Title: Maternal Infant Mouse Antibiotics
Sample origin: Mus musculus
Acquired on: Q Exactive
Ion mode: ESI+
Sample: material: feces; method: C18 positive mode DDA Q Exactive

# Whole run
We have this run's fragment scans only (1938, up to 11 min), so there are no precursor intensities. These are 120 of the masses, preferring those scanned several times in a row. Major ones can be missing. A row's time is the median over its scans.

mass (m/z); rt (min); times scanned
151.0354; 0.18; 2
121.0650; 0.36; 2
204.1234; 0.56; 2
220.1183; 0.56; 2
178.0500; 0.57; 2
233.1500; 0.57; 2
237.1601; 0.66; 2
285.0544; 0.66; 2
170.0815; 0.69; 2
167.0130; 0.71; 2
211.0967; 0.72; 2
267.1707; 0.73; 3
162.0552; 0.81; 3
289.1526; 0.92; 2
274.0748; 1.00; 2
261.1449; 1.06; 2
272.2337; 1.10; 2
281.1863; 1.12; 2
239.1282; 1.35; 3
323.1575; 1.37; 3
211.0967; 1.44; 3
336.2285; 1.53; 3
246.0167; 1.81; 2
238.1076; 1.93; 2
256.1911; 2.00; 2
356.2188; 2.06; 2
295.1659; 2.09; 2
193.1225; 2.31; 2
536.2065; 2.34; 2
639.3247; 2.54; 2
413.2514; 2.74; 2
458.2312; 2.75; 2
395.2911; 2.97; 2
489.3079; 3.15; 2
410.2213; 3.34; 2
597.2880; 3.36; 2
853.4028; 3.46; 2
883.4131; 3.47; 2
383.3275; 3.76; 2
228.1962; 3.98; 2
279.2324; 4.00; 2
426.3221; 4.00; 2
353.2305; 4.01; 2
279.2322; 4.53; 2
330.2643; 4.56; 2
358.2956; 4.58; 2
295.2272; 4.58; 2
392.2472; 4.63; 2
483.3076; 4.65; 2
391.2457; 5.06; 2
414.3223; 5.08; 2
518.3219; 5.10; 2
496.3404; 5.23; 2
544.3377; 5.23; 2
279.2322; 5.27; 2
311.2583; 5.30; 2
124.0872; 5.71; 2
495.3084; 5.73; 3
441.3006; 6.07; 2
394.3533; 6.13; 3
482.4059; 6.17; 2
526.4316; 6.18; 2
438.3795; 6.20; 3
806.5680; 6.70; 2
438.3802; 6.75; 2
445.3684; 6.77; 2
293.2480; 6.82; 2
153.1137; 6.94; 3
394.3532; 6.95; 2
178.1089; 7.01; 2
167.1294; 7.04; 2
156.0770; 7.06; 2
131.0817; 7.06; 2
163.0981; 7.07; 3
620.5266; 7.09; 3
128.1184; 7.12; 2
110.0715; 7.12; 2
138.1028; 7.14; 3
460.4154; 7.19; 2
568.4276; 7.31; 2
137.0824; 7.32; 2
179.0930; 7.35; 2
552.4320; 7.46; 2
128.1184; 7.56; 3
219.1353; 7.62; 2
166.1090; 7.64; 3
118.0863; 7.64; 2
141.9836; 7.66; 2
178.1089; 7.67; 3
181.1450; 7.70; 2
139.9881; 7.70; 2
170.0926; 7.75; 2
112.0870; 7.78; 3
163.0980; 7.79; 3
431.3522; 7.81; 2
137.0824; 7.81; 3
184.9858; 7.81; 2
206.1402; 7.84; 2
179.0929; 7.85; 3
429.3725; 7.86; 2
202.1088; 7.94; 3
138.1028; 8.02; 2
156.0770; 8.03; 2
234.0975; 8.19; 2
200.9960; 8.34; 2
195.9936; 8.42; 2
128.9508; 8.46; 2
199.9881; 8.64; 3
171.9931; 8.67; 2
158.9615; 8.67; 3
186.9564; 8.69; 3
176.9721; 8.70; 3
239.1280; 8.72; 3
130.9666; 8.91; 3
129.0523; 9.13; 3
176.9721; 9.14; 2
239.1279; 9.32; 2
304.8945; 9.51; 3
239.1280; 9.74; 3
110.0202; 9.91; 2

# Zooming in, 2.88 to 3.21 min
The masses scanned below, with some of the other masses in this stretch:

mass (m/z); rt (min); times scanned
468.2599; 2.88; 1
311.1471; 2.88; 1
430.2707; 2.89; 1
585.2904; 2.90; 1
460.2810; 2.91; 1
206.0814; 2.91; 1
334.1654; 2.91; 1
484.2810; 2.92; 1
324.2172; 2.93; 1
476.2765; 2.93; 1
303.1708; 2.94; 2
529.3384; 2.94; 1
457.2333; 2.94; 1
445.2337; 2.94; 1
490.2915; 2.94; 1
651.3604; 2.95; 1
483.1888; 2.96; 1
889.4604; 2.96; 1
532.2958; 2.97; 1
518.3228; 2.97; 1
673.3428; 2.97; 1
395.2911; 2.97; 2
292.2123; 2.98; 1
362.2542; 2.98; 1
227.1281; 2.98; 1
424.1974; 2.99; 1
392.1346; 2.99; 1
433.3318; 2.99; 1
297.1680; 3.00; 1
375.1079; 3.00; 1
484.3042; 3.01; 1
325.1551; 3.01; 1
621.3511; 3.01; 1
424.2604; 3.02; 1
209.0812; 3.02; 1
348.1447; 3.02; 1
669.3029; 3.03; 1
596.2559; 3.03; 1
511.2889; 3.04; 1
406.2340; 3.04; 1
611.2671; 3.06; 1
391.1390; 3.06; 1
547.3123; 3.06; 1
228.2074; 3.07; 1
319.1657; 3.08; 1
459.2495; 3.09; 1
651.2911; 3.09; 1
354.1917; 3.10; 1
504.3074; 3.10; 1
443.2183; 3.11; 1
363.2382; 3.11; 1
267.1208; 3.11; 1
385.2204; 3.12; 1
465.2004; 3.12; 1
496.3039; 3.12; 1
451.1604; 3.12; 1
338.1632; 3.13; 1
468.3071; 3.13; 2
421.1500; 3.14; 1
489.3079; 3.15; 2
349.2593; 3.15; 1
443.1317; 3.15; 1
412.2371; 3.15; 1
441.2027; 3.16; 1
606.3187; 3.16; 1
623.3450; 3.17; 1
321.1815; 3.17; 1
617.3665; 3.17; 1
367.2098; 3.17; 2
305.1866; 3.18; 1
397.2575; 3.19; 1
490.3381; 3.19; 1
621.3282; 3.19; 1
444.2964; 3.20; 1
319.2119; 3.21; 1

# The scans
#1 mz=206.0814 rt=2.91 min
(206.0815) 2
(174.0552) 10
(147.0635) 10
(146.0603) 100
Ion C11H12NO3+, likely [M+H]+ of C11H11NO3; structure open.
Peak formulas, by exact mass: 146.0603 = C9H8NO+ (loss of C2H4O2); 174.0552 = C10H8NO2+ (loss of CH4O); 206.0815 = precursor
Chance of each structure for C11H11NO3 [M+H]+: Methyl oxindole-3-acetate, COC(=O)CC1C(=O)Nc2ccccc21, p=40%; something else, p=60%

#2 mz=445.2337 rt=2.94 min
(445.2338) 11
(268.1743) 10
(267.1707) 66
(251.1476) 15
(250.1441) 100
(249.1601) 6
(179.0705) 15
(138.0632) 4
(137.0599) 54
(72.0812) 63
Tentatively JBIR-94, COc1cc(CCC(=O)NCCCCNC(=O)CCc2ccc(O)c(OC)c2)ccc1O (C24H32N2O6, [M+H]+). Class: Phenols.
Peak formulas, by exact mass: 72.0812 = C4H10N+; 137.0599 = C8H9O2+; 179.0705 = C10H11O3+; 249.1601 = C14H21N2O2+; 250.1441 = C14H20NO3+; 267.1707 = C14H23N2O3+; 445.2338 = precursor
Chance of each structure for C24H32N2O6 [M+H]+: JBIR-94, COc1cc(CCC(=O)NCCCCNC(=O)CCc2ccc(O)c(OC)c2)ccc1O, p=70%; something else, p=30%

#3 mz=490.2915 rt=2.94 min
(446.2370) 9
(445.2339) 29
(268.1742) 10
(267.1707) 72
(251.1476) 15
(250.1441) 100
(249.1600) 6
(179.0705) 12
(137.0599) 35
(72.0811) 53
Ion formula probably C26H40N3O6+.
Peak formulas, by exact mass: 72.0811 = C4H10N+; 137.0599 = C8H9O2+; 179.0705 = C10H11O3+; 249.1600 = C14H21N2O2+; 250.1441 = C14H20NO3+; 267.1707 = C14H23N2O3+; 445.2339 = C24H33N2O6+ (loss of C2H7N)

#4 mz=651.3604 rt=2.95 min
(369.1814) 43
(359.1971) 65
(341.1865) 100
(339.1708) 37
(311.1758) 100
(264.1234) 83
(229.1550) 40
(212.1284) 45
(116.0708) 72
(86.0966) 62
Ion formula probably C32H51N4O10+.
Peak formulas, by exact mass: 86.0966 = C5H12N+; 116.0708 = C5H10NO2+; 212.1284 = C11H18NO3+; 229.1550 = C11H21N2O3+; 264.1234 = C14H18NO4+; 311.1758 = C19H23N2O2+; 339.1708 = C20H23N2O3+; 341.1865 = C20H25N2O3+; 359.1971 = C20H27N2O4+; 369.1814 = C21H25N2O4+

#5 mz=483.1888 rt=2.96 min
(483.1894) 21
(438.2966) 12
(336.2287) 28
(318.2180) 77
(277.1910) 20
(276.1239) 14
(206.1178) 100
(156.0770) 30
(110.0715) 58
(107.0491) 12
Elutes with scan 2, and together they fit one molecule, C24H32N2O6, as [M+H]+ there and [M+K]+ here. Without that clue: Low-mass fragments fit 156.0770 C6H10N3O2+, 110.0715 C5H8N3+, 107.0491 C7H7O+. Possible markers: 110.0715 (histidine immonium).

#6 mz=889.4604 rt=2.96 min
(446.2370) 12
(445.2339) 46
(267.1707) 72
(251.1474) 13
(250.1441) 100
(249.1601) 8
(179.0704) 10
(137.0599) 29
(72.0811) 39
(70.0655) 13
Elutes with scan 2, and together they fit one molecule, C24H32N2O6, as [M+H]+ there and [2M+H]+ here. So this ion is probably C48H65N4O12+.
Peak formulas, by exact mass: 70.0655 = C4H8N+; 72.0811 = C4H10N+; 137.0599 = C8H9O2+; 179.0704 = C10H11O3+; 249.1601 = C14H21N2O2+; 250.1441 = C14H20NO3+; 267.1707 = C14H23N2O3+; 445.2339 = C24H33N2O6+

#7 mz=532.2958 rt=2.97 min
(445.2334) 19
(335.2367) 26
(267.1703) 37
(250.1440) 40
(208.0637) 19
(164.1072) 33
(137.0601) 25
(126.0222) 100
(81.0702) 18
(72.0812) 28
Ion C26H46NO8S+, likely [M+H]+ of C26H45NO8S; structure open. Class: Steroids and steroid derivatives. A better scan would help confirm this.
Peak formulas, by exact mass: 72.0812 = C4H10N+; 81.0702 = C6H9+; 126.0222 = C2H8NO3S+; 137.0601 = C8H9O2+; 164.1072 = C10H14NO+; 208.0637 = C7H14NO4S+; 250.1440 = C14H20NO3+; 335.2367 = C24H31O+
Chance of each structure for C26H45NO8S [M+H]+: CC(CCC(=O)NCCS(=O)(=O)O)C1CCC2(O)C3C(O)CC4CC(O)CC(O)C4(C)C3CCC12C, p=4%; CC(CCC(=O)NCCS(=O)(=O)O)C1CCC2C3C(O)C(O)C4CC(O)CCC4(C)C3CC(O)C12C (in silico), p=3%; CC(CCC(=O)NCCS(=O)(=O)O)C1C(O)CC2C3C(O)C(O)C4CC(O)CCC4(C)C3CCC21C (in silico), p=3%; something else, p=90%

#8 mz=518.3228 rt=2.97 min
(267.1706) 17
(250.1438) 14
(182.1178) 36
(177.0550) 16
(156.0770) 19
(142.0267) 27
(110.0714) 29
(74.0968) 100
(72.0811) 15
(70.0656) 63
Ranked ion formulas (unconfirmed): C28H44N3O6+, score 0.42. Low-mass fragments fit 156.0770 C6H10N3O2+, 110.0714 C5H8N3+, 74.0968 C4H12N+, 72.0811 C4H10N+, 70.0656 C4H8N+. Possible markers: 110.0714 (histidine immonium), 70.0656 (proline immonium).

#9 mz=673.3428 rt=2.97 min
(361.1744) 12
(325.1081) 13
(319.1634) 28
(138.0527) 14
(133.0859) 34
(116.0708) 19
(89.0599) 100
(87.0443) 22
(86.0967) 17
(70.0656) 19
Ion C32H50N4NaO10+, likely [M+Na]+ of C32H50N4O10; structure open. This ion alone may not settle the call.
Peak formulas, by exact mass: 70.0656 = C4H8N+; 86.0967 = C5H12N+; 87.0443 = C4H7O2+; 89.0599 = C4H9O2+; 116.0708 = C5H10NO2+; 133.0859 = C6H13O3+; 138.0527 = C5H9NNaO2+; 319.1634 = C15H24N2NaO4+; 361.1744 = C17H26N2NaO5+

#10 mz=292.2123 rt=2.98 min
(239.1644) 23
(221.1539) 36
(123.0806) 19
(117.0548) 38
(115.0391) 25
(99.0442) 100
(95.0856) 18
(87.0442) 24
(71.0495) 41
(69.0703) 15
Tentatively the lipid FA 14:1;O3 (C14H26O5, [M+NH4]+).
Peak formulas, by exact mass: 69.0703 = C5H9+; 71.0495 = C4H7O+; 87.0442 = C4H7O2+; 95.0856 = C7H11+; 99.0442 = C5H7O2+; 115.0391 = C5H7O3+; 117.0548 = C5H9O3+; 123.0806 = C8H11O+; 221.1539 = C14H21O2+; 239.1644 = C14H23O3+ (loss of 2 H2O + NH3)

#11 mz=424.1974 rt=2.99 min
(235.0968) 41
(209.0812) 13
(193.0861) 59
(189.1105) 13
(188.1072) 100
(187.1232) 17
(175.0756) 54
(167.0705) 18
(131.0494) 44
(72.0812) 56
Ion formula probably C21H30NO8+. A better scan would help confirm this.
Peak formulas, by exact mass: 131.0494 = C9H7O+; 167.0705 = C9H11O3+; 175.0756 = C11H11O2+; 188.1072 = C12H14NO+; 193.0861 = C11H13O3+; 209.0812 = C11H13O4+; 235.0968 = C13H15O4+

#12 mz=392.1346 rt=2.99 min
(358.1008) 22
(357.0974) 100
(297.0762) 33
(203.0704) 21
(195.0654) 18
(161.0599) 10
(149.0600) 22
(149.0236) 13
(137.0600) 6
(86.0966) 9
Ion C19H22NO8+, likely [M+NH4]+ of C19H18O8; structure open.
Peak formulas, by exact mass: 137.0600 = C8H9O2+; 149.0236 = C8H5O3+; 149.0600 = C9H9O2+; 161.0599 = C10H9O2+; 195.0654 = C10H11O4+; 203.0704 = C12H11O3+; 297.0762 = C17H13O5+; 357.0974 = C19H17O7+ (loss of H2O + NH3)

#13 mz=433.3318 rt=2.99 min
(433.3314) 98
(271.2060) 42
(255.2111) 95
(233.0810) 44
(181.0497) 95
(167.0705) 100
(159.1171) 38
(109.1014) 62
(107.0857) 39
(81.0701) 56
Ion formula probably C27H45O4+.
Peak formulas, by exact mass: 81.0701 = C6H9+; 107.0857 = C8H11+; 109.1014 = C8H13+; 159.1171 = C12H15+; 167.0705 = C9H11O3+; 181.0497 = C9H9O4+; 255.2111 = C19H27+; 271.2060 = C19H27O+; 433.3314 = precursor

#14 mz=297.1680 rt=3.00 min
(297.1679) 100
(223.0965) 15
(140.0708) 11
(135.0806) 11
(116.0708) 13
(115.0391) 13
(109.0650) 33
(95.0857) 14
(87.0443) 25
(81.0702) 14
Elutes with scan 10, and the two masses fit one molecule, C14H26O5, as [M+NH4]+ there and [M+Na]+ here. Tentatively the lipid FA 14:1;O3 (C14H26O5, [M+Na]+). This ion alone may not settle the call.
Peak formulas, by exact mass: 81.0702 = C6H9+; 87.0443 = C4H7O2+; 95.0857 = C7H11+; 109.0650 = C7H9O+; 115.0391 = C5H7O3+; 135.0806 = C9H11O+; 297.1679 = precursor

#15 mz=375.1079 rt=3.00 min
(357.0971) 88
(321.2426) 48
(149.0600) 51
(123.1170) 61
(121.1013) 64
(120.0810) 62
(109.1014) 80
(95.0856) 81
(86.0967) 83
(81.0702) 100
Losses from the precursor: H2O to 357.0971. Low-mass fragments fit 123.1170 C9H15+, 121.1013 C9H13+, 120.0810 C8H10N+, 109.1014 C8H13+, 95.0856 C7H11+, 86.0967 C5H12N+, 81.0702 C6H9+. Possible markers: 120.0810 (phenylalanine immonium), 86.0967 (leucine or isoleucine immonium).

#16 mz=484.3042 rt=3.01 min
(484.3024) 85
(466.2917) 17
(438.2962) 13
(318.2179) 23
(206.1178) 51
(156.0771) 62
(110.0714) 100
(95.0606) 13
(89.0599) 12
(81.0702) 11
Ion formula probably C24H42N3O7+. A better scan would help confirm this.
Peak formulas, by exact mass: 81.0702 = C6H9+; 95.0606 = C5H7N2+; 110.0714 = C5H8N3+; 156.0771 = C6H10N3O2+; 206.1178 = C12H16NO2+; 318.2179 = C18H28N3O2+; 438.2962 = C23H40N3O5+ (loss of CH2O2); 466.2917 = C24H40N3O6+ (loss of H2O); 484.3024 = precursor

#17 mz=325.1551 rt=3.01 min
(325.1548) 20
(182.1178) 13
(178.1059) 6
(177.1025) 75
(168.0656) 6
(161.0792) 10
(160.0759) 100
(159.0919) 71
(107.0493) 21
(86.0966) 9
Tentatively O=C(CCc1ccc(O)cc1)NCCc1c[nH]c2ccc(O)cc12 (C19H20N2O3, [M+H]+). Class: Indoles and derivatives.
Peak formulas, by exact mass: 86.0966 = C5H12N+; 107.0493 = C7H7O+; 159.0919 = C10H11N2+; 160.0759 = C10H10NO+; 168.0656 = C8H10NO3+; 177.1025 = C10H13N2O+; 182.1178 = C10H16NO2+; 325.1548 = precursor
Chance of each structure for C19H20N2O3 [M+H]+: O=C(CCc1ccc(O)cc1)NCCc1c[nH]c2ccc(O)cc12, p=55%; something else, p=45%

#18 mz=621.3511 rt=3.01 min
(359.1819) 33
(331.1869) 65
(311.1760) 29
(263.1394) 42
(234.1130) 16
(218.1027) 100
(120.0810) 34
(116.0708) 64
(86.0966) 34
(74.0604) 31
Low-mass fragments fit 120.0810 C8H10N+, 116.0708 C5H10NO2+, 86.0966 C5H12N+, 74.0604 C3H8NO+. Possible markers: 120.0810 (phenylalanine immonium), 86.0966 (leucine or isoleucine immonium).

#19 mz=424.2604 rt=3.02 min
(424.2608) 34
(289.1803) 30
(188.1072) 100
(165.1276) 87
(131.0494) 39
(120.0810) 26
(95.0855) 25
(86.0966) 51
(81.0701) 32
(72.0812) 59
Ion C25H34N3O3+, likely [M+H]+ of C25H33N3O3; structure open. A better scan would help confirm this.
Peak formulas, by exact mass: 72.0812 = C4H10N+; 81.0701 = C6H9+; 86.0966 = C5H12N+; 95.0855 = C7H11+; 120.0810 = C8H10N+; 131.0494 = C9H7O+; 165.1276 = C11H17O+; 188.1072 = C12H14NO+; 289.1803 = C18H25O3+; 424.2608 = precursor

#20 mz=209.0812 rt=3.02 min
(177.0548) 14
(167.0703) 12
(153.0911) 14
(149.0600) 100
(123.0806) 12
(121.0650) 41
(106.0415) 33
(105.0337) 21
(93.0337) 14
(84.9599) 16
Ion formula C11H13O4+; adduct and structure open.
Peak formulas, by exact mass: 93.0337 = C6H5O+; 105.0337 = C7H5O+; 106.0415 = C7H6O+•; 121.0650 = C8H9O+ (loss of C3H4O3); 123.0806 = C8H11O+ (loss of C3H2O3); 149.0600 = C9H9O2+ (loss of C2H4O2); 153.0911 = C9H13O2+ (loss of C2O2); 167.0703 = C9H11O3+ (loss of C2H2O); 177.0548 = C10H9O3+ (loss of CH4O)

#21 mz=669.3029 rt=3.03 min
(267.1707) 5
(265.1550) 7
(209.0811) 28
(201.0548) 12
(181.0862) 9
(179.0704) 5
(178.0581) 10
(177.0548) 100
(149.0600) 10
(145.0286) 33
Ion formula probably C35H45N2O11+.
Peak formulas, by exact mass: 145.0286 = C9H5O2+; 149.0600 = C9H9O2+; 177.0548 = C10H9O3+; 179.0704 = C10H11O3+; 181.0862 = C10H13O3+; 201.0548 = C12H9O3+; 209.0811 = C11H13O4+; 265.1550 = C14H21N2O3+; 267.1707 = C14H23N2O3+

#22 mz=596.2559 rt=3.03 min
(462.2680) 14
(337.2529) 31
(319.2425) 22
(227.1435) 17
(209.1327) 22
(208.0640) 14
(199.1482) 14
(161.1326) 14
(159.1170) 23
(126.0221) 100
Ion C26H46NO10S2+, likely [M+H]+ of C26H45NO10S2; structure open.
Peak formulas, by exact mass: 126.0221 = C2H8NO3S+; 159.1170 = C12H15+; 161.1326 = C12H17+; 199.1482 = C15H19+; 208.0640 = C7H14NO4S+; 209.1327 = C16H17+; 227.1435 = C16H19O+; 319.2425 = C24H31+; 337.2529 = C24H33O+
Chance of each structure for C26H45NO10S2 [M+H]+: CC(CCC(=O)NCCS(=O)(=O)O)C1CCC2C3C(OS(=O)(=O)O)CC4CC(O)CCC4(C)C3CC(O)C12C, p=10%; 3-Sulfocholyltaurine, CC(CCC(=O)NCCS(=O)(=O)O)C1CCC2C3C(O)CC4CC(OS(=O)(=O)O)CCC4(C)C3CC(O)C12C, p=7%; something else, p=83%

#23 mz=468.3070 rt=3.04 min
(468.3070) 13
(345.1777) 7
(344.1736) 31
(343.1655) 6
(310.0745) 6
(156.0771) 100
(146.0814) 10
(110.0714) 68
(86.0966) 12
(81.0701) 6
Ion C24H42N3O6+, likely [M+H]+ of C24H41N3O6; structure open. A better scan would help confirm this.
Peak formulas, by exact mass: 81.0701 = C6H9+; 86.0966 = C5H12N+; 110.0714 = C5H8N3+; 146.0814 = C6H12NO3+; 156.0771 = C6H10N3O2+; 468.3070 = precursor

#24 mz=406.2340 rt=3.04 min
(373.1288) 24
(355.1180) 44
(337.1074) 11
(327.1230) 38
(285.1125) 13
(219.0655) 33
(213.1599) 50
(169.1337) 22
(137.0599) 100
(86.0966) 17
Ion C21H32N3O5+, likely [M+H]+ of C21H31N3O5; structure open. A better scan would help confirm this.
Peak formulas, by exact mass: 86.0966 = C5H12N+; 137.0599 = C8H9O2+; 169.1337 = C9H17N2O+; 213.1599 = C11H21N2O2+; 219.0655 = C12H11O4+

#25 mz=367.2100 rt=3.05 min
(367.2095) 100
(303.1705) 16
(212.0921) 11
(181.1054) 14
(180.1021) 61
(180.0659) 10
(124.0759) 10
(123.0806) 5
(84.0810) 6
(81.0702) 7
Ion formula probably C18H32NaO6+. This ion alone may not settle the call.

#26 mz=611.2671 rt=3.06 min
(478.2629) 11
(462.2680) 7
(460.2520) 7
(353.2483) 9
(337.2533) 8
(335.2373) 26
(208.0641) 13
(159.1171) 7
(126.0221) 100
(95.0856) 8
Ion C26H47N2O10S2+, likely [M+NH4]+ of C26H43NO10S2; structure open.
Peak formulas, by exact mass: 95.0856 = C7H11+; 126.0221 = C2H8NO3S+; 159.1171 = C12H15+; 208.0641 = C7H14NO4S+
Chance of each structure for C26H43NO10S2 [M+NH4]+: CC(CCC(=O)NCCS(=O)(=O)O)C1CCC2C3C(O)C=C4CC(OS(=O)(=O)O)CCC4(C)C3CC(O)C12C, p=14%; CC(CCC(=O)NCCS(=O)(=O)O)C1CCC2C3C(OS(=O)(=O)O)CC4CC(=O)CCC4(C)C3CC(O)C12C (in silico), p=6%; CC(CCC(=O)NCCS(=O)(=O)O)C1CCC2C3C(O)CC4CC(=O)CCC4(C)C3CC(OS(=O)(=O)O)C12C (in silico), p=3%; something else, p=77%

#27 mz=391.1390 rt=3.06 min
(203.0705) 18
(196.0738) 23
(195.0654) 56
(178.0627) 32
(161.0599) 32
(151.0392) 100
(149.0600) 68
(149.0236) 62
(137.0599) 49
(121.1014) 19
Formula C20H22O8 ([M+H]+), rings plus double bonds: 10. No structure assigned.
Peak formulas, by exact mass: 121.1014 = C9H13+; 137.0599 = C8H9O2+; 149.0236 = C8H5O3+; 149.0600 = C9H9O2+; 151.0392 = C8H7O3+; 161.0599 = C10H9O2+; 178.0627 = C10H10O3+•; 195.0654 = C10H11O4+; 196.0738 = C10H12O4+•; 203.0705 = C12H11O3+

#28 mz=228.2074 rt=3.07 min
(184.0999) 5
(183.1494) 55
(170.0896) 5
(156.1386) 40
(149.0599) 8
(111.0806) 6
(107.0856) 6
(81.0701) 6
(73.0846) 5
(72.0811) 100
Ion formula probably C12H26N3O+. A better scan would help confirm this.
Peak formulas, by exact mass: 72.0811 = C4H10N+; 81.0701 = C6H9+; 107.0856 = C8H11+; 111.0806 = C7H11O+; 156.1386 = C9H18NO+ (loss of C3H8N2); 183.1494 = C10H19N2O+ (loss of C2H7N)

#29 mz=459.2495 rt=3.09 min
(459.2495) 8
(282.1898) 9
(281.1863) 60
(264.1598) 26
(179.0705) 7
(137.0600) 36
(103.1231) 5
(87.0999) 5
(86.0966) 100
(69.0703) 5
Ion C25H35N2O6+, likely [M+H]+ of C25H34N2O6; structure open.
Peak formulas, by exact mass: 69.0703 = C5H9+; 86.0966 = C5H12N+; 103.1231 = C5H15N2+; 137.0600 = C8H9O2+; 179.0705 = C10H11O3+; 264.1598 = C15H22NO3+; 281.1863 = C15H25N2O3+; 459.2495 = precursor
Chance of each structure for C25H34N2O6 [M+H]+: COc1cc(CCC(=O)NCCCCCNC(=O)CCc2ccc(O)c(OC)c2)ccc1O (in silico), p=16%; COc1ccc(CCC(=O)NCCCCCNC(=O)CCc2ccc(OC)c(O)c2)cc1O (in silico), p=4%; something else, p=80%

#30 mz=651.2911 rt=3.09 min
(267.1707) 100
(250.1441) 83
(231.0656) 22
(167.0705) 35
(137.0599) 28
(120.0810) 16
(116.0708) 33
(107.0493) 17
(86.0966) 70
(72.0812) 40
Ion formula probably C35H43N2O10+. This ion alone may not settle the call.
Peak formulas, by exact mass: 72.0812 = C4H10N+; 86.0966 = C5H12N+; 107.0493 = C7H7O+; 116.0708 = C5H10NO2+; 120.0810 = C8H10N+; 137.0599 = C8H9O2+; 167.0705 = C9H11O3+; 231.0656 = C13H11O4+; 250.1441 = C14H20NO3+; 267.1707 = C14H23N2O3+

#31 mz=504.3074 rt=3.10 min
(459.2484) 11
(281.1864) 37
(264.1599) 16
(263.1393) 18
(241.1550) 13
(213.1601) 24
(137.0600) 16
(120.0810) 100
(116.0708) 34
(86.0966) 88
Ion formula probably C23H48NNaO7P+. This spectrum alone may not be enough to confirm it.
Peak formulas, by exact mass: 86.0966 = C5H12N+; 116.0708 = C5H10NO2+; 120.0810 = C8H10N+; 137.0600 = C8H9O2+; 263.1393 = C10H25NaO4P+; 264.1599 = C15H22NO3+; 459.2484 = C21H41NaO7P+ (loss of C2H7N)

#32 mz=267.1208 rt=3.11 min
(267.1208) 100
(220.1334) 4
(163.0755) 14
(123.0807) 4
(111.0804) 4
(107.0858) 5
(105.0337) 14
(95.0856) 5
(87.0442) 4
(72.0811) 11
Low-mass fragments fit 123.0807 C8H11O+, 111.0804 C7H11O+, 107.0858 C8H11+, 95.0856 C7H11+, 87.0442 C4H7O2+, 72.0811 C4H10N+.

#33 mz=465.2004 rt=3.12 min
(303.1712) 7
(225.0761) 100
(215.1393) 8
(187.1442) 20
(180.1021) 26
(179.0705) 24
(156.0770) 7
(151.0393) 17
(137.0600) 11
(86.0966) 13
Ion C24H30N2NaO6+, likely [M+Na]+ of C24H30N2O6; structure open. Class: Cinnamic acids and derivatives. This ion alone may not settle the call.
Peak formulas, by exact mass: 86.0966 = C5H12N+; 137.0600 = C8H9O2+; 151.0393 = C8H7O3+; 179.0705 = C10H11O3+; 180.1021 = C10H14NO2+; 187.1442 = C9H19N2O2+; 215.1393 = C10H19N2O3+; 225.0761 = C11H13O5+; 303.1712 = C17H23N2O3+

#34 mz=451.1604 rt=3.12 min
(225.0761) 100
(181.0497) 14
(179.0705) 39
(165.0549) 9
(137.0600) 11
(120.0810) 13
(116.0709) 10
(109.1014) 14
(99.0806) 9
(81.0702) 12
Low-mass fragments fit 137.0600 C8H9O2+, 120.0810 C8H10N+, 116.0709 C5H10NO2+, 109.1014 C8H13+, 99.0806 C6H11O+, 81.0702 C6H9+.

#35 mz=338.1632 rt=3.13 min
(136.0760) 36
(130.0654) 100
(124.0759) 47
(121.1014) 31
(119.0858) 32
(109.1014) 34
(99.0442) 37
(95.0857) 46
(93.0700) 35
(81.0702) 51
Ranked ion formulas (unconfirmed): C17H25ClN3O2+, score 0.41; C14H28NO6S+, score 0.21. Low-mass fragments fit 136.0760 C8H10NO+, 130.0654 C9H8N+, 124.0759 C7H10NO+, 121.1014 C9H13+, 119.0858 C9H11+, 109.1014 C8H13+, 99.0442 C5H7O2+, 95.0857 C7H11+, 93.0700 C7H9+, 81.0702 C6H9+. Possible markers: 136.0760 (tyrosine immonium), 130.0654 (indole methylene).

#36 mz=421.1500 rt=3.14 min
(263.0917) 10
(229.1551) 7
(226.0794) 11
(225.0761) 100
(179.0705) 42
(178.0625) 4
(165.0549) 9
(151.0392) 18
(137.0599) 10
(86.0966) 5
Ion formula C21H25O9+; adduct and structure open.
Peak formulas, by exact mass: 137.0599 = C8H9O2+; 151.0392 = C8H7O3+; 165.0549 = C9H9O3+; 179.0705 = C10H11O3+; 225.0761 = C11H13O5+; 263.0917 = C14H15O5+

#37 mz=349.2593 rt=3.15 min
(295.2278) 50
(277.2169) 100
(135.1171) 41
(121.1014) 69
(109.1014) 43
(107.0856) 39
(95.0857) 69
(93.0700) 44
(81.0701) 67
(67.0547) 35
Losses from the precursor: 3 H2O to 295.2278. Low-mass fragments fit 135.1171 C10H15+, 121.1014 C9H13+, 109.1014 C8H13+, 107.0856 C8H11+, 95.0857 C7H11+, 93.0700 C7H9+, 81.0701 C6H9+, 67.0547 C5H7+.

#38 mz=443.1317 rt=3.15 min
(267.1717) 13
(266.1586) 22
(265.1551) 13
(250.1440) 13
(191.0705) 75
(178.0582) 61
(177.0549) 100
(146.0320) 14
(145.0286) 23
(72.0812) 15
Ion formula probably C21H24NaO9+.
Peak formulas, by exact mass: 145.0286 = C9H5O2+; 177.0549 = C10H9O3+; 191.0705 = C11H11O3+

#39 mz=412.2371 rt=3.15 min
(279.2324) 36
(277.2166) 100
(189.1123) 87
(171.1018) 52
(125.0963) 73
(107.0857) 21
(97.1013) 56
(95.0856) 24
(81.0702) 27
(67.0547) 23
Ion formula probably C18H38NO7S+.
Peak formulas, by exact mass: 67.0547 = C5H7+; 81.0702 = C6H9+; 95.0856 = C7H11+; 97.1013 = C7H13+; 107.0857 = C8H11+; 125.0963 = C8H13O+; 171.1018 = C9H15O3+; 189.1123 = C9H17O4+

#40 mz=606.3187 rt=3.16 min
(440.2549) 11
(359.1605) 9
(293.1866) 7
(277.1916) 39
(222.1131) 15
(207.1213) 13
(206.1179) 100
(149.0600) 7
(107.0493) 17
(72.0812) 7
Ion formula probably C34H44N3O7+.
Peak formulas, by exact mass: 72.0812 = C4H10N+; 107.0493 = C7H7O+; 149.0600 = C9H9O2+; 206.1179 = C12H16NO2+; 222.1131 = C12H16NO3+; 277.1916 = C16H25N2O2+; 293.1866 = C16H25N2O3+; 359.1605 = C19H23N2O5+; 440.2549 = C25H34N3O4+
Chance of each structure for C34H43N3O7 [M+H]+: O=C(CCc1ccc(O)cc1)NCCCCN(CCCNC(=O)CCc1ccc(O)cc1)C(=O)CCc1ccc(O)c(O)c1 (in silico), p=6%; O=C(CCc1ccc(O)c(O)c1)NCCCCN(CCCNC(=O)CCc1ccc(O)cc1)C(=O)CCc1ccc(O)cc1 (in silico), p=4%; something else, p=90%

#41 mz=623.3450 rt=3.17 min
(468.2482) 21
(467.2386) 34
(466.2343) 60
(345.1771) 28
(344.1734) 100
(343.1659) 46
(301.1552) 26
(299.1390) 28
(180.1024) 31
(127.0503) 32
Ion formula probably C34H47N4O7+.
Peak formulas, by exact mass: 127.0503 = C5H7N2O2+; 180.1024 = C10H14NO2+; 299.1390 = C17H19N2O3+; 301.1552 = C17H21N2O3+; 343.1659 = C19H23N2O4+; 344.1734 = C19H24N2O4+•; 466.2343 = C26H32N3O5+

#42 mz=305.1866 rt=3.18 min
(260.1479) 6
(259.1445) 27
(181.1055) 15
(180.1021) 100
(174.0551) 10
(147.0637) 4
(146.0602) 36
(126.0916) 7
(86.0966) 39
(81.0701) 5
Ranked ion formulas (unconfirmed): C17H25N2O3+, score 0.41. Losses from the precursor: C2H6O to 259.1445. Low-mass fragments fit 126.0916 C7H12NO+, 86.0966 C5H12N+. Possible markers: 86.0966 (leucine or isoleucine immonium).

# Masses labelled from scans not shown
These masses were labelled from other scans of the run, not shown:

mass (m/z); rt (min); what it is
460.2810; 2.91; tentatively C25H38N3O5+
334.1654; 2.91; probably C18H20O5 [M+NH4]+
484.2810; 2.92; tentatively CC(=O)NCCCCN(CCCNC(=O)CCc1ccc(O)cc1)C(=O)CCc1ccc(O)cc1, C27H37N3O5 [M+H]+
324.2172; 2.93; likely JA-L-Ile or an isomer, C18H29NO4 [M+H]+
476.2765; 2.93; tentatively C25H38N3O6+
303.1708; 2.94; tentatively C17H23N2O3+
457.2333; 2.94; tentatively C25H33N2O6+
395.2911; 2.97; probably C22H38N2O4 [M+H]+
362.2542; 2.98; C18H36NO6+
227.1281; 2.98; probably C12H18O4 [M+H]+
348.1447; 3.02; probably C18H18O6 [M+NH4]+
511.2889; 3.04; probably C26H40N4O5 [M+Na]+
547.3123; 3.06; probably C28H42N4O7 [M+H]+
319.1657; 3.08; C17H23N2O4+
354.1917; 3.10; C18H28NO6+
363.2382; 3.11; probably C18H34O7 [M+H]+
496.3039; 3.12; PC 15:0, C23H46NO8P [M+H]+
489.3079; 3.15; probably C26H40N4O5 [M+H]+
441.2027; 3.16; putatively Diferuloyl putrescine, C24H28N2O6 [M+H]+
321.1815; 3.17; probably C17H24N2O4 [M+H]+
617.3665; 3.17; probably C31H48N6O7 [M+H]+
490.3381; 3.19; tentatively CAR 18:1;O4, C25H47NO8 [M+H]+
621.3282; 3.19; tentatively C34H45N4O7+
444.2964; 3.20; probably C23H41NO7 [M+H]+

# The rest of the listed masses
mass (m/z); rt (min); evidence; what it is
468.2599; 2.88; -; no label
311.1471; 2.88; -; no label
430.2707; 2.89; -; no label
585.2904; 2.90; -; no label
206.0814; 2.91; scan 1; probably C11H11NO3 [M+H]+
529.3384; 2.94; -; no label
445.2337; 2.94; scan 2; tentatively JBIR-94, C24H32N2O6 [M+H]+
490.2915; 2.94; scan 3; tentatively C26H40N3O6+
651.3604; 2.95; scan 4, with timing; probably [M+H]+ of the molecule that gives 673.3428 (C32H50N4O10)
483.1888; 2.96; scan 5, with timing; probably [M+K]+ of the molecule that gives 445.2337 (tentatively JBIR-94)
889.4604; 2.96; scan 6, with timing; probably [2M+H]+ of the molecule that gives 445.2337 (tentatively JBIR-94)
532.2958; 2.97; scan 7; probably C26H45NO8S [M+H]+
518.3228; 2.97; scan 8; no label
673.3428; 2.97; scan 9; probably C32H50N4O10 [M+Na]+
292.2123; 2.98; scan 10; tentatively FA 14:1;O3, C14H26O5 [M+NH4]+
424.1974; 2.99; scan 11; tentatively C21H30NO8+
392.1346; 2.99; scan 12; probably C19H18O8 [M+NH4]+
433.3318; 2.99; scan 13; tentatively C27H45O4+
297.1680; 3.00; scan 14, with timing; probably [M+Na]+ of the molecule that gives 292.2123 (tentatively FA 14:1;O3)
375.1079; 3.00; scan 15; no label
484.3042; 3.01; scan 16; tentatively C24H42N3O7+
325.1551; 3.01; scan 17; tentatively O=C(CCc1ccc(O)cc1)NCCc1c[nH]c2ccc(O)cc12, C19H20N2O3 [M+H]+
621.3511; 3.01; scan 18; no label
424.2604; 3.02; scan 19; probably C25H33N3O3 [M+H]+
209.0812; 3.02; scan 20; C11H13O4+
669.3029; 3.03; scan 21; tentatively C35H45N2O11+
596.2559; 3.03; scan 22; probably C26H45NO10S2 [M+H]+
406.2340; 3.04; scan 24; probably C21H31N3O5 [M+H]+
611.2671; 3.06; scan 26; probably C26H43NO10S2 [M+NH4]+
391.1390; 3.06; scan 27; probably C20H22O8 [M+H]+
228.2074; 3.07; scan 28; tentatively C12H26N3O+
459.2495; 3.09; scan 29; probably C25H34N2O6 [M+H]+
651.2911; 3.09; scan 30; tentatively C35H43N2O10+
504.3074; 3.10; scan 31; tentatively C23H48NNaO7P+
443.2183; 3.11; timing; probably [M+H]+ of the molecule that gives 465.2004 (C24H30N2O6)
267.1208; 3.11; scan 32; no label
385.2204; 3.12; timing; probably [M+Na]+ of the molecule that gives 363.2382 (C18H34O7)
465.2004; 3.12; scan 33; probably C24H30N2O6 [M+Na]+
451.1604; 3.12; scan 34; no label
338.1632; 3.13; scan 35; no label
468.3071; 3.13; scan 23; probably C24H41N3O6 [M+H]+
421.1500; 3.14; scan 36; C21H25O9+
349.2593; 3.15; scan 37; no label
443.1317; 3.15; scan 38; tentatively C21H24NaO9+
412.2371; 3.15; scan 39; tentatively C18H38NO7S+
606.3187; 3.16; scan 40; tentatively C34H44N3O7+
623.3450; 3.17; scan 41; tentatively C34H47N4O7+
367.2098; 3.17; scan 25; tentatively C18H32NaO6+
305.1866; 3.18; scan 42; no label
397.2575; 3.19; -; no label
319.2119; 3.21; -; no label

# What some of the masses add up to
- At 2.94 min, 3 masses probably come from one molecule, tentatively JBIR-94 (C24H32N2O6): 445.2337 [M+H]+, 483.1888 [M+K]+ and 889.4604 [2M+H]+.
- At 2.97 min, 2 masses probably come from one molecule, C32H50N4O10: 673.3428 [M+Na]+ and 651.3604 [M+H]+.
- At 2.98 min, 2 masses probably come from one molecule, tentatively FA 14:1;O3 (C14H26O5): 292.2123 [M+NH4]+ and 297.1680 [M+Na]+.
- At 3.11 min, 2 masses probably come from one molecule, C18H34O7: 363.2382 [M+H]+ and 385.2204 [M+Na]+.
- At 3.12 min, 2 masses probably come from one molecule, C24H30N2O6: 465.2004 [M+Na]+ and 443.2183 [M+H]+.